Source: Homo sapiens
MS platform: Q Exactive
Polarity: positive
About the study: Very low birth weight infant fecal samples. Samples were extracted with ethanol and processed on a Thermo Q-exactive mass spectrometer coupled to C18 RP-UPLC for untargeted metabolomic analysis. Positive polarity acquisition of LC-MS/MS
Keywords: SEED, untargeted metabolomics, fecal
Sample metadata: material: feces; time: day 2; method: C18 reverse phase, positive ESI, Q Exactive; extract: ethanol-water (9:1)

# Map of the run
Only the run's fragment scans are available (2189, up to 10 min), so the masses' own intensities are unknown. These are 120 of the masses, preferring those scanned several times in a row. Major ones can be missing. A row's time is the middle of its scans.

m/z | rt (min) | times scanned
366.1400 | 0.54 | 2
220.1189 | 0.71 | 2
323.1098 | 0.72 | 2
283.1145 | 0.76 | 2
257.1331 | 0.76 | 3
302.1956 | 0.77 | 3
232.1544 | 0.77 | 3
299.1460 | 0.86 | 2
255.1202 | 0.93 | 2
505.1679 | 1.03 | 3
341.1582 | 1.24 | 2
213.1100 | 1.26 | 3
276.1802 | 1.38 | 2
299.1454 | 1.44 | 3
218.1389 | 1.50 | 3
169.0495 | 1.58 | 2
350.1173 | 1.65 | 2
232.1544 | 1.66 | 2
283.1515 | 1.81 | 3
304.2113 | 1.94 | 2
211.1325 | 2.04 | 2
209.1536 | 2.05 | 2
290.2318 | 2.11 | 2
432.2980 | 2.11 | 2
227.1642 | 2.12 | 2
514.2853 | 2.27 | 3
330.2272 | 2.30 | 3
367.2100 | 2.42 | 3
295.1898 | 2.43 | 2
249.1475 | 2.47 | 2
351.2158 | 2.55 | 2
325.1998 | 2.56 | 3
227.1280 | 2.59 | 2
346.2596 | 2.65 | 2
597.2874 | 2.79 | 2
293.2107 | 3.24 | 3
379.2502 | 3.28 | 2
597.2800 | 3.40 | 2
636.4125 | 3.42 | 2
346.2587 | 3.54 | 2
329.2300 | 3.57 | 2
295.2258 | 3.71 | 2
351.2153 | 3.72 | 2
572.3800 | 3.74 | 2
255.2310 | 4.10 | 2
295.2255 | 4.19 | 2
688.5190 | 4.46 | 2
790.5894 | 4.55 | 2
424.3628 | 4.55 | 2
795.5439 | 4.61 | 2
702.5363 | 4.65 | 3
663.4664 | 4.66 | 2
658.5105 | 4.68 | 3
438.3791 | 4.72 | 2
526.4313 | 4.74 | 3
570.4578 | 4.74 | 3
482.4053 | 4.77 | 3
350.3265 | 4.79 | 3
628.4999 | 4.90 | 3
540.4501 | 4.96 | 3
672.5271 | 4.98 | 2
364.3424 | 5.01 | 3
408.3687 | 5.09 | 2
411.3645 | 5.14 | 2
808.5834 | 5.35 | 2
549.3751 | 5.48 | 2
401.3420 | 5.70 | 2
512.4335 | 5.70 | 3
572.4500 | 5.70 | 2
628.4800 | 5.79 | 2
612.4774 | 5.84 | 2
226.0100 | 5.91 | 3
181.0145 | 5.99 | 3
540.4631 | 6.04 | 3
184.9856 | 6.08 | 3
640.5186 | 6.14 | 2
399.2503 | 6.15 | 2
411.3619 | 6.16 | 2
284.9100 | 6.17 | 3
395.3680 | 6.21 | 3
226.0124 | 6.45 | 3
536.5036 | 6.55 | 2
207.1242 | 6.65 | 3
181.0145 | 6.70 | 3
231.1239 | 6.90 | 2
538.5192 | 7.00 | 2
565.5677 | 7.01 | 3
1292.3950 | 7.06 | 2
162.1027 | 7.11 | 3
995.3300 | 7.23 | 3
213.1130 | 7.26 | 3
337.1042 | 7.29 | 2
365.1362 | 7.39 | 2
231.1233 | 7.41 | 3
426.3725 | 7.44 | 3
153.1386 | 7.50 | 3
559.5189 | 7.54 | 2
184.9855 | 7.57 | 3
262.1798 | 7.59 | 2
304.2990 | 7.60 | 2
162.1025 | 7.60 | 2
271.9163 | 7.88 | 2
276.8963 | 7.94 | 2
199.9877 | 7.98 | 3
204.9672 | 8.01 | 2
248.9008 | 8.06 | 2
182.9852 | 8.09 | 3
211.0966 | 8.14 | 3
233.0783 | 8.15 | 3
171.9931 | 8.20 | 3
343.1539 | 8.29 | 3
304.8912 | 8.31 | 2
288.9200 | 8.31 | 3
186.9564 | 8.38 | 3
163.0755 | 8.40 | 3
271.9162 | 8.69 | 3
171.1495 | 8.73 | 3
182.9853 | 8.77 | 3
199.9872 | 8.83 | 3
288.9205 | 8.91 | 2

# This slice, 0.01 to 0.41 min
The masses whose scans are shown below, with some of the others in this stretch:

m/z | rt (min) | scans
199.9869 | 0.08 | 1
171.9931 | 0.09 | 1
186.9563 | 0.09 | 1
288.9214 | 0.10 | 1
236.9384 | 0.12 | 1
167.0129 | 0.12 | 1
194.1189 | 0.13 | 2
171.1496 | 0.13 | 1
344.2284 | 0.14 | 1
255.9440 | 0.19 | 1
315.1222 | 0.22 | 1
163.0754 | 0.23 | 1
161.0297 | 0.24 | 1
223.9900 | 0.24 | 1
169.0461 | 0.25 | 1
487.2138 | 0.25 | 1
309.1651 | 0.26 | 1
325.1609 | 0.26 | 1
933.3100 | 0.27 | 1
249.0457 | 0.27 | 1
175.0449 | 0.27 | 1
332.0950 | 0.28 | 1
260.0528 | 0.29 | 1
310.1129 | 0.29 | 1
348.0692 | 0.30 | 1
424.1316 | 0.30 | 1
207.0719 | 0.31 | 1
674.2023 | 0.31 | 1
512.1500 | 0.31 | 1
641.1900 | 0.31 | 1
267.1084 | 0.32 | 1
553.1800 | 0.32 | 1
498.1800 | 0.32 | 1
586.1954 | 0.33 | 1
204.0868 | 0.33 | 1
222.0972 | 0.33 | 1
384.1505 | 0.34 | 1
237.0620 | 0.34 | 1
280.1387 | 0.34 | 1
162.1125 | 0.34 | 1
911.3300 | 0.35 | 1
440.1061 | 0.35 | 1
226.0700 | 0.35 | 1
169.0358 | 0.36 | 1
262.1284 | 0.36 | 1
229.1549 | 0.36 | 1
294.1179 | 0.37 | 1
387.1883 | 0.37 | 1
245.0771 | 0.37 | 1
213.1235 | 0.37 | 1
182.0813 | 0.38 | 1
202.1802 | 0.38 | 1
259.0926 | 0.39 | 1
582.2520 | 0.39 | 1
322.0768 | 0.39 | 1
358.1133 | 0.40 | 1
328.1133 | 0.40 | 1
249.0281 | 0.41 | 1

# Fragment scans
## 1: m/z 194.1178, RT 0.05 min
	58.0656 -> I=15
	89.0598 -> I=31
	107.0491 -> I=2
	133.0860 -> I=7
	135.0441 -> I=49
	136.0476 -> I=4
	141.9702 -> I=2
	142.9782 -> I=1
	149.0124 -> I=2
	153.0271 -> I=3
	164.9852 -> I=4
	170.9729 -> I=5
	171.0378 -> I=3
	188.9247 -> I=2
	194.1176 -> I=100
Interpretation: The ion is C11H16NO2+. Confidence 0.99.
Ranked candidates for C11H16NO2 [M]+:
- (4-carboxyphenyl)methyl-trimethylazanium, C[N+](C)(C)Cc1ccc(C(=O)O)cc1, p=15%
- C[N+](C)(C)CC(=O)c1ccc(O)cc1 (in silico), p=7%
- something else, p=78%
Fragment ions:
- m/z 58.0656 C3H8N+
- m/z 107.0491 C7H7O+
- m/z 135.0441 C8H7O2+
- m/z 194.1176 C11H16NO2+ precursor

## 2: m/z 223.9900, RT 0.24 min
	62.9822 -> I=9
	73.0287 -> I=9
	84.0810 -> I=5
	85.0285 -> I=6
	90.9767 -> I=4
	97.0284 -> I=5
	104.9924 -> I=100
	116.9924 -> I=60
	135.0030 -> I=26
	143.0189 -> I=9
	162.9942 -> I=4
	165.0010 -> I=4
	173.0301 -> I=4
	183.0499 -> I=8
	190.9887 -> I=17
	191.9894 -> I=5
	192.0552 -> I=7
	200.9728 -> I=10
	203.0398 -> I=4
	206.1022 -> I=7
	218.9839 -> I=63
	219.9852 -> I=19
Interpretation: Likely inorganic or metal-containing ion. A better scan would help confirm this. Confidence 0.77.

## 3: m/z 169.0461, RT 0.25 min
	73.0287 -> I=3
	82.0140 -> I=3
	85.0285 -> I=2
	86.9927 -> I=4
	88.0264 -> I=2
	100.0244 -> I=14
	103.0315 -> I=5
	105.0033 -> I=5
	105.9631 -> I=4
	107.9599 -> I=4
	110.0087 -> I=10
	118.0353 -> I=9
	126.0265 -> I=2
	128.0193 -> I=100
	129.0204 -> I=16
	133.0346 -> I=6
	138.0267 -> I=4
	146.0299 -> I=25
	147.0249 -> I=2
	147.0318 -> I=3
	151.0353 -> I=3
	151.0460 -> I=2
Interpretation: Likely magnesium adduct ion: MgC5H9N2O3+. A better scan would help confirm this. Confidence 0.91.

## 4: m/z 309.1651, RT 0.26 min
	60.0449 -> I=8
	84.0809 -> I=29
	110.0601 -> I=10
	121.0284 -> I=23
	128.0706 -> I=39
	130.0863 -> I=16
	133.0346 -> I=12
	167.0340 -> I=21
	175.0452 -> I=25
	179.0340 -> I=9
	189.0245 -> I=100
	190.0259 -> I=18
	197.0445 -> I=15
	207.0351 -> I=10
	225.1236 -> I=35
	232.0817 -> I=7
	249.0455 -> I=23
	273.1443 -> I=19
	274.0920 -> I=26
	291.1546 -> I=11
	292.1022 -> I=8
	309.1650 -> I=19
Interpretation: The ion is C12H25N2O7+. A better scan would help confirm this.

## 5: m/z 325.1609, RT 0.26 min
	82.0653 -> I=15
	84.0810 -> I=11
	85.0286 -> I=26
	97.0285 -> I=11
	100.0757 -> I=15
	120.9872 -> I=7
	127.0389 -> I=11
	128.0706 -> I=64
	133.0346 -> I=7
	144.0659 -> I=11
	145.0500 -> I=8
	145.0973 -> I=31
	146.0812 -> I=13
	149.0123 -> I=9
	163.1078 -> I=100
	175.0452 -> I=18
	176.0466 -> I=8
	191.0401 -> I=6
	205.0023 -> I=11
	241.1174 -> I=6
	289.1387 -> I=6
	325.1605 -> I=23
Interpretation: Tentatively 5-(beta-galactosyloxy)-lysine, NCC(CCC(N)C(=O)O)OC1OC(CO)C(O)C(O)C1O or a related isomer (C12H24N2O8, [M+H]+). Confidence 0.69.
Fragment ions:
- m/z 82.0653 C5H8N+
- m/z 84.0810 C5H10N+
- m/z 85.0286 C4H5O2+
- m/z 97.0285 C5H5O2+
- m/z 100.0757 C5H10NO+
- m/z 127.0389 C6H7O3+
- m/z 128.0706 C6H10NO2+
- m/z 144.0659 C6H10NO3+
- m/z 145.0500 C6H9O4+
- m/z 145.0973 C6H13N2O2+
- m/z 146.0812 C6H12NO3+
- m/z 163.1078 C6H15N2O3+
- m/z 241.1174 C11H17N2O4+
- m/z 289.1387 C12H21N2O6+
- m/z 325.1605 C12H25N2O8+ precursor

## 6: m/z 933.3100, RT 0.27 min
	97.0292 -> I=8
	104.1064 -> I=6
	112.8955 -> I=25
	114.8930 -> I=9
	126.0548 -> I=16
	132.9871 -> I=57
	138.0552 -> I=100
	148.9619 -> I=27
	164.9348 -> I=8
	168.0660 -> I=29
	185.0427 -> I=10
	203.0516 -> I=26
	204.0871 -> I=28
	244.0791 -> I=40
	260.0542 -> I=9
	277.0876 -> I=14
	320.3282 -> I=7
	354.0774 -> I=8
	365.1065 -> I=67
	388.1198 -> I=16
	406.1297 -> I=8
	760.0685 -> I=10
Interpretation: Fragments with one fitting formula: 104.1064 C5H14NO+, 97.0292 C5H5O2+. Formula: undetermined. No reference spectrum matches.

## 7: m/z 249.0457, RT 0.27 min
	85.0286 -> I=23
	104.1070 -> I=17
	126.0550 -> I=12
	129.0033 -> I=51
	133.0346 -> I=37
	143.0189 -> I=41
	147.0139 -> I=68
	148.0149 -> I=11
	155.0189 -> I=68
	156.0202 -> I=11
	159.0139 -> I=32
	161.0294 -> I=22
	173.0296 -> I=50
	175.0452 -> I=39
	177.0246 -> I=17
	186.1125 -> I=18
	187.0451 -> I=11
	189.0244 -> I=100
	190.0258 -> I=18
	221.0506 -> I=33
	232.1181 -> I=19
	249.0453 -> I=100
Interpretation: Precursor loses CO to 221.0506, C2H4O2 to 189.0244, C2H2O3 to 175.0452. Tentative formulas, best first: C6H9N4O7+, score 0.14. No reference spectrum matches.

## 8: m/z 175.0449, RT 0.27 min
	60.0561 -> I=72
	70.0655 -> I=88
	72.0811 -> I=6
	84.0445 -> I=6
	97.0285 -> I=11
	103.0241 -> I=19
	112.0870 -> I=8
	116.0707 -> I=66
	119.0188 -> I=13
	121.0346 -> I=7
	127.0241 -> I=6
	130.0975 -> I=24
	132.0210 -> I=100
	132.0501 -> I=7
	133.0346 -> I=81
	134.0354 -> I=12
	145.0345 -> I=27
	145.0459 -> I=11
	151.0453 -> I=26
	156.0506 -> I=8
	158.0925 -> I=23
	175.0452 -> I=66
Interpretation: Precursor loses CH2O to 145.0345, C2H2O to 133.0346. Formula: undetermined. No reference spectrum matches.

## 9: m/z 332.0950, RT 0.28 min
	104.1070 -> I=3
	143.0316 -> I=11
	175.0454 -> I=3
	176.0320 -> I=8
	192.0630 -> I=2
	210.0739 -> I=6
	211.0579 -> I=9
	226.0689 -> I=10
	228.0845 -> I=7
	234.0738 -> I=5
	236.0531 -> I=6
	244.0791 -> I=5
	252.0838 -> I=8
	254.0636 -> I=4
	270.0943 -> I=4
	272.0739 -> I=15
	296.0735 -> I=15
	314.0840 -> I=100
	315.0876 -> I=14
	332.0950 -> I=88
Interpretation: Putatively N-acetylneuraminate (C11H19NO9, [M+Na]+): CC(O)=NC1C(O)CC(O)(C(=O)O)OC1C(O)C(O)CO.
Fragment ions:
- m/z 143.0316 C4H8NaO4+
- m/z 192.0630 C8H11NNaO3+
- m/z 210.0739 C8H13NNaO4+
- m/z 211.0579 C8H12NaO5+
- m/z 226.0689 C8H13NNaO5+
- m/z 228.0845 C8H15NNaO5+
- m/z 244.0791 C8H15NNaO6+
- m/z 252.0838 C10H15NNaO5+
- m/z 254.0636 C9H13NNaO6+
- m/z 270.0943 C10H17NNaO6+
- m/z 272.0739 C9H15NNaO7+
- m/z 314.0840 C11H17NNaO8+
- m/z 332.0950 C11H19NNaO9+ precursor

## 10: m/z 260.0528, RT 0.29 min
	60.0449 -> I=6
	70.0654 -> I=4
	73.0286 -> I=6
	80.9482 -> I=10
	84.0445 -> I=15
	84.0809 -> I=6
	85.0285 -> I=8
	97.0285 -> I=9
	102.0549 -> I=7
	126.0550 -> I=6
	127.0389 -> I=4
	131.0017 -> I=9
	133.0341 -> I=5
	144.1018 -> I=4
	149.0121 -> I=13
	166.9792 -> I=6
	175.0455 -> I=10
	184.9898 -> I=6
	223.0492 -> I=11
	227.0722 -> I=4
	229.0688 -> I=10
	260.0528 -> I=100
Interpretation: Tentative composition C8H15KNO6+. This ion alone may not settle the call.

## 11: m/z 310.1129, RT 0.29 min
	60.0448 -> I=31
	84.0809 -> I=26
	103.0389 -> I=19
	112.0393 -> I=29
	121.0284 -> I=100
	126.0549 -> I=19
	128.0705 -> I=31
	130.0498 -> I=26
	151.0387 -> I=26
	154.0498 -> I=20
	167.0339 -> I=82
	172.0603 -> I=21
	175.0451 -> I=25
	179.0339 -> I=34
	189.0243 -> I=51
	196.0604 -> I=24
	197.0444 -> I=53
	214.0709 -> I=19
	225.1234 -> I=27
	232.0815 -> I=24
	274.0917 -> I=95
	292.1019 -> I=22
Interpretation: Appears at about the same time as scan 9, and the two masses fit one molecule, C11H19NO9, as [M+Na]+ there and [M+H]+ here. Tentatively N-acetylneuraminate, CC(=O)NC1C(O)CC(O)(C(=O)O)OC1C(O)C(O)CO (C11H19NO9, [M+H]+). Confidence 0.66. Class: Organooxygen compounds.
Ranked candidates for C11H19NO9 [M+H]+:
- N-acetylneuraminate, CC(=O)NC1C(O)CC(O)(C(=O)O)OC1C(O)C(O)CO, p=66%
- Aceneuramic acid, CC(=O)NC(C(O)CC(=O)C(=O)O)C(O)C(O)C(O)CO, p=6%
- something else, p=28%
Fragment ions:
- m/z 60.0448 C2H6NO+
- m/z 84.0809 C5H10N+
- m/z 103.0389 C4H7O3+
- m/z 112.0393 C5H6NO2+
- m/z 121.0284 C7H5O2+
- m/z 126.0549 C6H8NO2+
- m/z 128.0705 C6H10NO2+
- m/z 130.0498 C5H8NO3+
- m/z 151.0387 C8H7O3+
- m/z 154.0498 C7H8NO3+
- m/z 167.0339 C8H7O4+
- m/z 172.0603 C7H10NO4+
- m/z 179.0339 C9H7O4+
- m/z 196.0604 C9H10NO4+
- m/z 197.0444 C9H9O5+
- m/z 214.0709 C9H12NO5+
- m/z 232.0815 C9H14NO6+
- m/z 274.0917 C11H16NO7+
- m/z 292.1019 C11H18NO8+

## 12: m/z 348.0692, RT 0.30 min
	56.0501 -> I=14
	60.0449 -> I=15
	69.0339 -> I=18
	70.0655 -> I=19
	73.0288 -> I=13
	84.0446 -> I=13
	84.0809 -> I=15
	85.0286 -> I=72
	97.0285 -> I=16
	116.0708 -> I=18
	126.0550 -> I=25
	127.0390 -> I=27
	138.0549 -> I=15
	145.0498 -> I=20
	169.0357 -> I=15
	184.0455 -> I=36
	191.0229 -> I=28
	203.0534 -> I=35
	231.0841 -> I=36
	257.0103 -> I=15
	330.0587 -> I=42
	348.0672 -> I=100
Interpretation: Elutes with scan 9, and the two masses fit one molecule, C11H19NO9, as [M+Na]+ there and [M+K]+ here. From this scan alone: Precursor loses H2O to 330.0587. Fragments with one fitting formula: 116.0708 C5H10NO2+, 85.0286 C4H5O2+, 84.0809 C5H10N+, 84.0446 C4H6NO+, 73.0288 C3H5O2+, 70.0655 C4H8N+, 69.0339 C4H5O+, 60.0449 C2H6NO+, 56.0501 C3H6N+. Often a marker: 84.0809 (lysine or pipecolate immonium), 84.0446 (glutamate or glutamine fragment), 70.0655 (proline immonium); isomers are possible. Formula: undetermined. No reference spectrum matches.

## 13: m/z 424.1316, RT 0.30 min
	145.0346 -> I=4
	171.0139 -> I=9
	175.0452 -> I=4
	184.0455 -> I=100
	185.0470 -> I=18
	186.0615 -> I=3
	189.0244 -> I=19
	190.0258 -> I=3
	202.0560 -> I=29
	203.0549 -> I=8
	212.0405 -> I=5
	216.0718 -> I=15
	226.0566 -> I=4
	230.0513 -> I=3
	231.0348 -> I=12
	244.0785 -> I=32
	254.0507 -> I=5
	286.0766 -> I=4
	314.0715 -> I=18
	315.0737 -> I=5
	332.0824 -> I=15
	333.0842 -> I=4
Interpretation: Formula: undetermined. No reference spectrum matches.

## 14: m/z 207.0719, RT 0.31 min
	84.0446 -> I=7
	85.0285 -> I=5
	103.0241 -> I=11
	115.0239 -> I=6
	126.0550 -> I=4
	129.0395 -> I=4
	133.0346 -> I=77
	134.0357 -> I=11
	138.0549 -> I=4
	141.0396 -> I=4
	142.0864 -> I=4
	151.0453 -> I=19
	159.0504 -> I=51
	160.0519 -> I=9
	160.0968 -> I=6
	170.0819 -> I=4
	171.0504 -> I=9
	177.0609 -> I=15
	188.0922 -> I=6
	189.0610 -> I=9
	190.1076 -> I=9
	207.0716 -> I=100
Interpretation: Precursor loses H2O to 189.0610, CH2O to 177.0609, 2 H2O to 171.0504. Formula: undetermined. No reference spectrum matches.

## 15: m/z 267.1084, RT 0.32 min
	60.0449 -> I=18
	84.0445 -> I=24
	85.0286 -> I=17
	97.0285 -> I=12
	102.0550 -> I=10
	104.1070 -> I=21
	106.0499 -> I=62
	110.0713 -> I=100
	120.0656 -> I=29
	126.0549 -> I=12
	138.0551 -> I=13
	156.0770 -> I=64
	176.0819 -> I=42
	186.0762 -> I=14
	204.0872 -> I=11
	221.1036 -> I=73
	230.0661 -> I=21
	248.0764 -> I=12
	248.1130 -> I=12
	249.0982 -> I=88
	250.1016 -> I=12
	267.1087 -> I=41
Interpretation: Likely formula C11H14N4O4 ([M+H]+, ion C11H15N4O4+). A better scan would help confirm this. Confidence 0.73.
Ranked candidates for C11H14N4O4 [M+H]+:
- O=C1CCC(C(=O)NC(Cc2cnc[nH]2)C(=O)O)N1, p=7%
- O=C1CCC(C(=O)NC(CC2C=NC=N2)C(=O)O)N1, p=5%
- something else, p=88%
Fragment ions:
- m/z 60.0449 C2H6NO+
- m/z 84.0445 C4H6NO+
- m/z 85.0286 C4H5O2+
- m/z 97.0285 C5H5O2+
- m/z 102.0550 C4H8NO2+
- m/z 106.0499 C3H8NO3+
- m/z 110.0713 C5H8N3+
- m/z 120.0656 C4H10NO3+
- m/z 126.0549 C6H8NO2+
- m/z 138.0551 C7H8NO2+
- m/z 156.0770 C6H10N3O2+
- m/z 176.0819 C9H10N3O+
- m/z 186.0762 C8H12NO4+
- m/z 221.1036 C10H13N4O2+
- m/z 249.0982 C11H13N4O3+
- m/z 267.1087 C11H15N4O4+ precursor

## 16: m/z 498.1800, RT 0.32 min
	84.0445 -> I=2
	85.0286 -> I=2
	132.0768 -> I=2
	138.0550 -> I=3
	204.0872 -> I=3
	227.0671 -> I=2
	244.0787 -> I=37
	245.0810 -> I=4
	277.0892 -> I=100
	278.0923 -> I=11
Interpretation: Tentative composition C19H32NO14+. A better scan would help confirm this.

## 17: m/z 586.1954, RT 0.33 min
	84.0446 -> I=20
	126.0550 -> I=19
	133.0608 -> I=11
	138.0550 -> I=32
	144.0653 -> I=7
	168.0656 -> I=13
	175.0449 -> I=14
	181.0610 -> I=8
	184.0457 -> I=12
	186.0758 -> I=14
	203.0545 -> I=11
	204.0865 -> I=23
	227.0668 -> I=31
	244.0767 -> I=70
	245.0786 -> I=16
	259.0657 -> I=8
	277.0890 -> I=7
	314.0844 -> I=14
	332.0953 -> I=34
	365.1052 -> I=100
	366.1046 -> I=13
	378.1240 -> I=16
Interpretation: Tentative composition C21H33N5NaO13+. Confidence 0.51.
Fragment ions:
- m/z 84.0446 C4H6NO+
- m/z 126.0550 C6H8NO2+
- m/z 133.0608 C4H9N2O3+
- m/z 138.0550 C7H8NO2+
- m/z 144.0653 C6H10NO3+
- m/z 168.0656 C8H10NO3+
- m/z 181.0610 C8H9N2O3+

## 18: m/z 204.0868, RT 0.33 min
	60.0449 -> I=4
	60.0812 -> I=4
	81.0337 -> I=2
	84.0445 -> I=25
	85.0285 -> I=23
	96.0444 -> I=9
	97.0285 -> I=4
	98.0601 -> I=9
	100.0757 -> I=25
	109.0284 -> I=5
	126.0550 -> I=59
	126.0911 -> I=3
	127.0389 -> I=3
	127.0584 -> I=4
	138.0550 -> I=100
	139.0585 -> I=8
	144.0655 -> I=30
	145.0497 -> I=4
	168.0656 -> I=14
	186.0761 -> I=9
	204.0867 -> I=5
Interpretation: The ion is C8H14NO5+. Confidence 1.00.
Fragment ions:
- m/z 60.0449 C2H6NO+
- m/z 60.0812 C3H10N+
- m/z 84.0445 C4H6NO+
- m/z 85.0285 C4H5O2+
- m/z 96.0444 C5H6NO+
- m/z 97.0285 C5H5O2+
- m/z 98.0601 C5H8NO+
- m/z 100.0757 C5H10NO+
- m/z 109.0284 C6H5O2+
- m/z 126.0550 C6H8NO2+
- m/z 138.0550 C7H8NO2+
- m/z 144.0655 C6H10NO3+
- m/z 145.0497 C6H9O4+
- m/z 168.0656 C8H10NO3+
- m/z 186.0761 C8H12NO4+
- m/z 204.0867 C8H14NO5+ precursor

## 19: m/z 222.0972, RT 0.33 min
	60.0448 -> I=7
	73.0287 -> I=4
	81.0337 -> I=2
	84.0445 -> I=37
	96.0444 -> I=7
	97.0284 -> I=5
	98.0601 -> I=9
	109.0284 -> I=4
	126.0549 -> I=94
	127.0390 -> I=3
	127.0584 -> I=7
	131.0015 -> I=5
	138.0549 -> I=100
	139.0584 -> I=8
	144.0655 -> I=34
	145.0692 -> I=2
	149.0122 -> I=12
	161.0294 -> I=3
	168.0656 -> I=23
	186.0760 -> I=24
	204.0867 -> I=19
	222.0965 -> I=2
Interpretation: Neutral formula C8H15NO6 ([M+H]+); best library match N-acetylglucosamine, SMILES CC(=O)NC1C(O)OC(CO)C(O)C1O. Alternative with the same formula: N-Acetyl-D-Mannosamine (CC(O)=NC(C=O)C(O)C(O)C(O)CO).
Fragment ions:
- m/z 60.0448 C2H6NO+
- m/z 81.0337 C5H5O+
- m/z 84.0445 C4H6NO+
- m/z 96.0444 C5H6NO+
- m/z 97.0284 C5H5O2+
- m/z 98.0601 C5H8NO+
- m/z 109.0284 C6H5O2+
- m/z 126.0549 C6H8NO2+
- m/z 127.0390 C6H7O3+
- m/z 138.0549 C7H8NO2+
- m/z 144.0655 C6H10NO3+
- m/z 168.0656 C8H10NO3+
- m/z 186.0760 C8H12NO4+
- m/z 204.0867 C8H14NO5+
- m/z 222.0965 C8H16NO6+ precursor

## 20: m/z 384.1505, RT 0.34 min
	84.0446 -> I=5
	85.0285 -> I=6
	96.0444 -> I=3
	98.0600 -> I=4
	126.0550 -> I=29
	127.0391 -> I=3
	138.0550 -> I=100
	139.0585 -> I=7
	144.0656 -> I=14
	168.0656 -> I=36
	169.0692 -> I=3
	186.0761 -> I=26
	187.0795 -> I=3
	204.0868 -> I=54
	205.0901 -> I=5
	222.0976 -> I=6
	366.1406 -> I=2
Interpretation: Gal.beta.1-4GlcNAc, CC(=O)NC1C(O)OC(CO)C(OC2OC(CO)C(O)C(O)C2O)C1O or a close isomer (C14H25NO11, [M+H]+). Confidence 1.00. Class: Organooxygen compounds.
Ranked candidates for C14H25NO11 [M+H]+:
- Gal.beta.1-4GlcNAc, CC(=O)NC1C(O)OC(CO)C(OC2OC(CO)C(O)C(O)C2O)C1O, p=28%
- Glycan Lacto-N-biose, CC(=O)NC1C(O)OC(CO)C(O)C1OC1OC(CO)C(O)C(O)C1O, p=14%
- beta-Galp-(1->6)-GlcNAcp, CC(=O)NC1C(O)OC(COC2OC(CO)C(O)C(O)C2O)C(O)C1O, p=7%
- beta-GalpNAc-(1->2)-Galp, CC(=O)NC1C(OC2C(O)OC(CO)C(O)C2O)OC(CO)C(O)C1O, p=3%
- something else, p=48%
Fragment ions:
- m/z 84.0446 C4H6NO+
- m/z 85.0285 C4H5O2+
- m/z 126.0550 C6H8NO2+
- m/z 138.0550 C7H8NO2+
- m/z 144.0656 C6H10NO3+
- m/z 168.0656 C8H10NO3+
- m/z 186.0761 C8H12NO4+
- m/z 204.0868 C8H14NO5+
- m/z 222.0976 C8H16NO6+

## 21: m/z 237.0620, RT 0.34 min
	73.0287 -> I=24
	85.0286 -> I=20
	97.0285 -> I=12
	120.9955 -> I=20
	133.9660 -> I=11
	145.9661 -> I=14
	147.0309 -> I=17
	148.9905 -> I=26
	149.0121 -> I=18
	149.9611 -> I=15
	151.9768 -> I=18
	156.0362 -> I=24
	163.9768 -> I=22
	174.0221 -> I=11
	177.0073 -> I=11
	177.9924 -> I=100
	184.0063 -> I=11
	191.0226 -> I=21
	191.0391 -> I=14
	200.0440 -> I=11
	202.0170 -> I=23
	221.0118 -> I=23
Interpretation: Fragments with one fitting formula: 85.0286 C4H5O2+, 73.0287 C3H5O2+. Formula: undetermined. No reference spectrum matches.

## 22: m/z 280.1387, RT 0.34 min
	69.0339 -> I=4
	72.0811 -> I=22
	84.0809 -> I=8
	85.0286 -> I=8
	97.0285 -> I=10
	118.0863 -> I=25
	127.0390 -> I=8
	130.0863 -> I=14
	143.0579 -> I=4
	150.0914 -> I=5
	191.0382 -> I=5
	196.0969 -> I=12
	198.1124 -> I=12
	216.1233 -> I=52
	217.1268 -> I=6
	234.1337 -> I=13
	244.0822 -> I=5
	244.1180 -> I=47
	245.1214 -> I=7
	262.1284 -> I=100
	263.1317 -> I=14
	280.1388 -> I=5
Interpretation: Likely formula C11H21NO7 ([M+H]+, ion C11H22NO7+). Confidence 0.99.
Ranked candidates for C11H21NO7 [M+H]+:
- N-(1-Deoxy-1-fructosyl)valine, CC(C)C(NCC1(O)OC(CO)C(O)C1O)C(=O)O, p=16%
- CC(C)C(NCC(=O)C(O)C(O)C(O)CO)C(=O)O, p=8%
- N-(1-deoxy-fructopyranos-1-yl)-valine betaine, CC(C)C(NCC1(O)OCC(O)C(O)C1O)C(=O)O, p=7%
- something else, p=69%
Fragment ions:
- m/z 69.0339 C4H5O+
- m/z 72.0811 C4H10N+
- m/z 84.0809 C5H10N+
- m/z 85.0286 C4H5O2+
- m/z 97.0285 C5H5O2+
- m/z 118.0863 C5H12NO2+
- m/z 127.0390 C6H7O3+
- m/z 130.0863 C6H12NO2+
- m/z 150.0914 C9H12NO+
- m/z 196.0969 C10H14NO3+
- m/z 198.1124 C10H16NO3+
- m/z 216.1233 C10H18NO4+
- m/z 234.1337 C10H20NO5+
- m/z 244.1180 C11H18NO5+
- m/z 262.1284 C11H20NO6+
- m/z 280.1388 C11H22NO7+ precursor

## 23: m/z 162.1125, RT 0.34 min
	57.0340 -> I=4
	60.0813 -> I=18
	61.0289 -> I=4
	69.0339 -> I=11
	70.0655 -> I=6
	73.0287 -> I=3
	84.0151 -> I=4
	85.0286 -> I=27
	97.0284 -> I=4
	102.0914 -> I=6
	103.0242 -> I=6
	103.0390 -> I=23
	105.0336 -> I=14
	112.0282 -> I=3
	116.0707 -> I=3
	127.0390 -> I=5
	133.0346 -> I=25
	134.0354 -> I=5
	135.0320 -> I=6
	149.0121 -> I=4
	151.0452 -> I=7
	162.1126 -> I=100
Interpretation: The ion is C7H16NO3+. Confidence 0.99.
Fragment ions:
- m/z 57.0340 C3H5O+
- m/z 60.0813 C3H10N+
- m/z 61.0289 C2H5O2+
- m/z 69.0339 C4H5O+
- m/z 70.0655 C4H8N+
- m/z 73.0287 C3H5O2+
- m/z 85.0286 C4H5O2+
- m/z 102.0914 C5H12NO+
- m/z 103.0390 C4H7O3+
- m/z 116.0707 C5H10NO2+
- m/z 162.1126 C7H16NO3+ precursor

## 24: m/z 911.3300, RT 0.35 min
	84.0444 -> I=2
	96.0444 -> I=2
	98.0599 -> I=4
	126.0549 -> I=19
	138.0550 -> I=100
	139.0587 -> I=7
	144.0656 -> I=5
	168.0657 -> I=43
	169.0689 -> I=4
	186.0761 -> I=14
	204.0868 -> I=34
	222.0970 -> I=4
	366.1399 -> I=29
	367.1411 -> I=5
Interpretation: Putatively Glycan Man3b (C34H58N2O26, [M+H]+): CC(=O)NC1C(O)OC(CO)C(OC2OC(CO)C(OC3OC(COC4OC(CO)C(O)C(OC5OC(CO)C(O)C(O)C5O)C4O)C(O)C(O)C3O)C(O)C2NC(C)=O)C1O The isomer Glycan Man3a (CC(=O)NC1C(O)OC(CO)C(OC2OC(CO)C(OC3OC(COC4OC(CO)C(O)C(O)C4O)C(O)C(OC4OC(CO)C(O)C(O)C4O)C3O)C(O)C2NC(C)=O)C1O) fits about as well.
Fragment ions:
- m/z 126.0549 C6H8NO2+
- m/z 138.0550 C7H8NO2+
- m/z 144.0656 C6H10NO3+
- m/z 168.0657 C8H10NO3+
- m/z 186.0761 C8H12NO4+
- m/z 204.0868 C8H14NO5+

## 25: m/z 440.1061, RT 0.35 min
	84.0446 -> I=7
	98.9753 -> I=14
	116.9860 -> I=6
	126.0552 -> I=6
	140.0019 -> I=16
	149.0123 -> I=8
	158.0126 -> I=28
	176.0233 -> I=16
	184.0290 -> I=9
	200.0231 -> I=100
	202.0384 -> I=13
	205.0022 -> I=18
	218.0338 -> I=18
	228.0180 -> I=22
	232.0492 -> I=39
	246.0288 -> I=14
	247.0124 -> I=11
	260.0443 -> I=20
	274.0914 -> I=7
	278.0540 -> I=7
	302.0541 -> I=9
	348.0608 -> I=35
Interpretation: Likely metal adduct ion. Confidence 0.52.

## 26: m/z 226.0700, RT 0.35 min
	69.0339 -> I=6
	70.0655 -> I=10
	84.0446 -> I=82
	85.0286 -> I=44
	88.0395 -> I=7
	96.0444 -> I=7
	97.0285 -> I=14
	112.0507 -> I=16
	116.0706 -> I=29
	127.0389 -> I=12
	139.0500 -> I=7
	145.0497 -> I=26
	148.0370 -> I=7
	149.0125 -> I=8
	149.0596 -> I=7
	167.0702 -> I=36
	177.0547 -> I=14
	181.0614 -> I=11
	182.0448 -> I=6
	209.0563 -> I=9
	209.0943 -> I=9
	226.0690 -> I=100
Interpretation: Precursor loses C5H7NO3 to 97.0285. Tentative formulas, best first: C10H12NO5+, score 0.69. If right, neutral C10H11NO5, [M+H]+. If C10H12NO5+: assigned ions: 182.0448 C8H8NO4+, 167.0702 C9H11O3+, 149.0596 C9H9O2+, 145.0497 C6H9O4+, 127.0389 C6H7O3+, 97.0285 C5H5O2+, 96.0444 C5H6NO+, 88.0395 C3H6NO2+, 85.0286 C4H5O2+, 84.0446 C4H6NO+, 70.0655 C4H8N+, 69.0339 C4H5O+. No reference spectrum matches.

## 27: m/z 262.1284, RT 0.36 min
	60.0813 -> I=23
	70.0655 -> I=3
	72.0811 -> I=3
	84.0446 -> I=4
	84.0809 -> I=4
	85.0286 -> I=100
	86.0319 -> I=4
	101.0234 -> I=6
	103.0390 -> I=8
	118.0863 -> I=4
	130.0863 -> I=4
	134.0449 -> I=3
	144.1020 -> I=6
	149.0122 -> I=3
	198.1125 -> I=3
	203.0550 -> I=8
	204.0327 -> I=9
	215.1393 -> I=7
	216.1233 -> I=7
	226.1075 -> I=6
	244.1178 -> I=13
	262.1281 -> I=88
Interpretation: Appears at about the same time as scan 22, and the two masses fit one molecule, C11H21NO7, as [M+H]+ there and [M+H-H2O]+ here. From this scan alone: Level 3: CAR 4:1;O2 | C11H19NO6 | [M+H]+. Only the carbons, unsaturation and extra oxygens of the chain are known.
Fragment ions:
- m/z 60.0813 C3H10N+
- m/z 84.0809 C5H10N+
- m/z 85.0286 C4H5O2+
- m/z 101.0234 C4H5O3+
- m/z 103.0390 C4H7O3+
- m/z 144.1020 C7H14NO2+
- m/z 203.0550 C8H11O6+
- m/z 216.1233 C10H18NO4+
- m/z 226.1075 C11H16NO4+
- m/z 244.1178 C11H18NO5+
- m/z 262.1281 C11H20NO6+ precursor

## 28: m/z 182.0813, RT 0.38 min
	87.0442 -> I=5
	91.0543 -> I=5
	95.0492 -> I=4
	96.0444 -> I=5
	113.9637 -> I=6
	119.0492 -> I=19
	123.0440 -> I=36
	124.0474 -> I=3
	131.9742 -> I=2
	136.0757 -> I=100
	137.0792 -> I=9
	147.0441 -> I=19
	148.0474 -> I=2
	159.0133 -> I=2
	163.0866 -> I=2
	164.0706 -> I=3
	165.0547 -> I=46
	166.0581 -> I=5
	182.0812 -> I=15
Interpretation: Level 2: Tyrosine | C9H11NO3 | [M+H]+ | NC(Cc1ccc(O)cc1)C(=O)O Stereochemistry is not determined.
Fragment ions:
- m/z 91.0543 C7H7+
- m/z 95.0492 C6H7O+
- m/z 119.0492 C8H7O+
- m/z 123.0440 C7H7O2+
- m/z 136.0757 C8H10NO+
- m/z 147.0441 C9H7O2+
- m/z 165.0547 C9H9O3+
- m/z 182.0812 C9H12NO3+ precursor

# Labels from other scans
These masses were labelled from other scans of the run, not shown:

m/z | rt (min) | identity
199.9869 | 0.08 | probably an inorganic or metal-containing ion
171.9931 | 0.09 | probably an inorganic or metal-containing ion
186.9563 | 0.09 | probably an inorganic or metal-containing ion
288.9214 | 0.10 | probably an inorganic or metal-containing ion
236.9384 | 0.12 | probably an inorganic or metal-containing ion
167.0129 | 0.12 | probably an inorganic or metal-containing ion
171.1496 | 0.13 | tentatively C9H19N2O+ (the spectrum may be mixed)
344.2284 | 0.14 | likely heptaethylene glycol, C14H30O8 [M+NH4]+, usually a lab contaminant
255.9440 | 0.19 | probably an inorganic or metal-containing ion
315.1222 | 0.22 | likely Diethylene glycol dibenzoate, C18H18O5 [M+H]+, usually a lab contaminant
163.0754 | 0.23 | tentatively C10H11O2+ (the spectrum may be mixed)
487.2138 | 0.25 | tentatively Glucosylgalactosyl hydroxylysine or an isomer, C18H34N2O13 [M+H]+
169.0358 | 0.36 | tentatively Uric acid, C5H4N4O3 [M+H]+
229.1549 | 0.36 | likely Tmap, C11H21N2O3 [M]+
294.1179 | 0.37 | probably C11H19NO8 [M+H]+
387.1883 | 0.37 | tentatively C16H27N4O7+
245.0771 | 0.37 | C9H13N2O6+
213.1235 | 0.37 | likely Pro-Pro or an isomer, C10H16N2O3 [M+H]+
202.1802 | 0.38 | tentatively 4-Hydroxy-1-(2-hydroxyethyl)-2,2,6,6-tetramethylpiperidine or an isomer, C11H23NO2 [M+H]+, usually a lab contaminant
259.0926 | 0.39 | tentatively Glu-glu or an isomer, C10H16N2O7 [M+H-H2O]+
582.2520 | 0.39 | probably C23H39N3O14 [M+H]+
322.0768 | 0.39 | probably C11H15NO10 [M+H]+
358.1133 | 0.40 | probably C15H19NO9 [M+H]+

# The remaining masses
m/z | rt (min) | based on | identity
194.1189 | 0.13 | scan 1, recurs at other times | C11H16NO2+ (perhaps background, or a peak's tail)
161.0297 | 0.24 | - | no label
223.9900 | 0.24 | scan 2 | probably an inorganic or metal-containing ion
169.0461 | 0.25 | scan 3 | probably a magnesium adduct ion
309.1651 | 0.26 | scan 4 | probably C12H25N2O7+
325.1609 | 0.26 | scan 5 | tentatively 5-(beta-galactosyloxy)-lysine or an isomer, C12H24N2O8 [M+H]+
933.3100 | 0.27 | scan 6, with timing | probably [M+Na]+ of the molecule that gives 911.3300 (putatively Glycan Man3b or an isomer)
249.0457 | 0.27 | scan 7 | no label
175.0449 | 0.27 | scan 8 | no label
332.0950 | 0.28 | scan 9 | putatively N-acetylneuraminate, C11H19NO9 [M+Na]+
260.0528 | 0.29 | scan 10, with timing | probably [M+K]+ of the molecule that gives 222.0972 (putatively N-acetylglucosamine or an isomer)
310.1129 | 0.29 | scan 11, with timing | probably [M+H]+ of the molecule that gives 332.0950 (putatively N-acetylneuraminate)
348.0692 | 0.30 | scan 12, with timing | probably [M+K]+ of the molecule that gives 332.0950 (putatively N-acetylneuraminate)
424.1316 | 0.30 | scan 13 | no label
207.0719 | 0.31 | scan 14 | no label
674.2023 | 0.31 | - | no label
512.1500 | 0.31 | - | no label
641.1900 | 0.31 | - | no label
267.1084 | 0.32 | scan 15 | probably C11H14N4O4 [M+H]+
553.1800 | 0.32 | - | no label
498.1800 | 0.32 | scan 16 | tentatively C19H32NO14+
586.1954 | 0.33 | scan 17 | tentatively C21H33N5NaO13+
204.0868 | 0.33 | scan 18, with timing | probably [M+H-H2O]+ of the molecule that gives 222.0972 (putatively N-acetylglucosamine or an isomer)
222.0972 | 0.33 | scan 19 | putatively N-acetylglucosamine or an isomer, C8H15NO6 [M+H]+
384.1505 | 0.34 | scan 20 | Gal.beta.1-4GlcNAc or an isomer, C14H25NO11 [M+H]+
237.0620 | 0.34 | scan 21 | no label
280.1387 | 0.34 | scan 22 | probably C11H21NO7 [M+H]+
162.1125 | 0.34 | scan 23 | C7H16NO3+
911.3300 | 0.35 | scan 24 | putatively Glycan Man3b or an isomer, C34H58N2O26 [M+H]+
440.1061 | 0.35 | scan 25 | probably a metal adduct ion
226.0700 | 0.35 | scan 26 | no label
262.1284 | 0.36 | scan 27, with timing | CAR 4:1;O2, C11H19NO6 [M+H]+, though it may just be [M+H-H2O]+ of the molecule that gives 280.1387 (C11H21NO7)
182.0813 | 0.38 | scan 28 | putatively Tyrosine, C9H11NO3 [M+H]+
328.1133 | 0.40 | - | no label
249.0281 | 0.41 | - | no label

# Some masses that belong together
- At 0.28 min, 3 masses probably come from one molecule, putatively N-acetylneuraminate (C11H19NO9): 332.0950 [M+Na]+, 310.1129 [M+H]+ and 348.0692 [M+K]+.
- At 0.33 min, 3 masses probably come from one molecule, putatively N-acetylglucosamine or an isomer (C8H15NO6): 222.0972 [M+H]+, 260.0528 [M+K]+ and 204.0868 [M+H-H2O]+.
- At 0.35 min, 2 masses probably come from one molecule, putatively Glycan Man3b or an isomer (C34H58N2O26): 911.3300 [M+H]+ and 933.3100 [M+Na]+.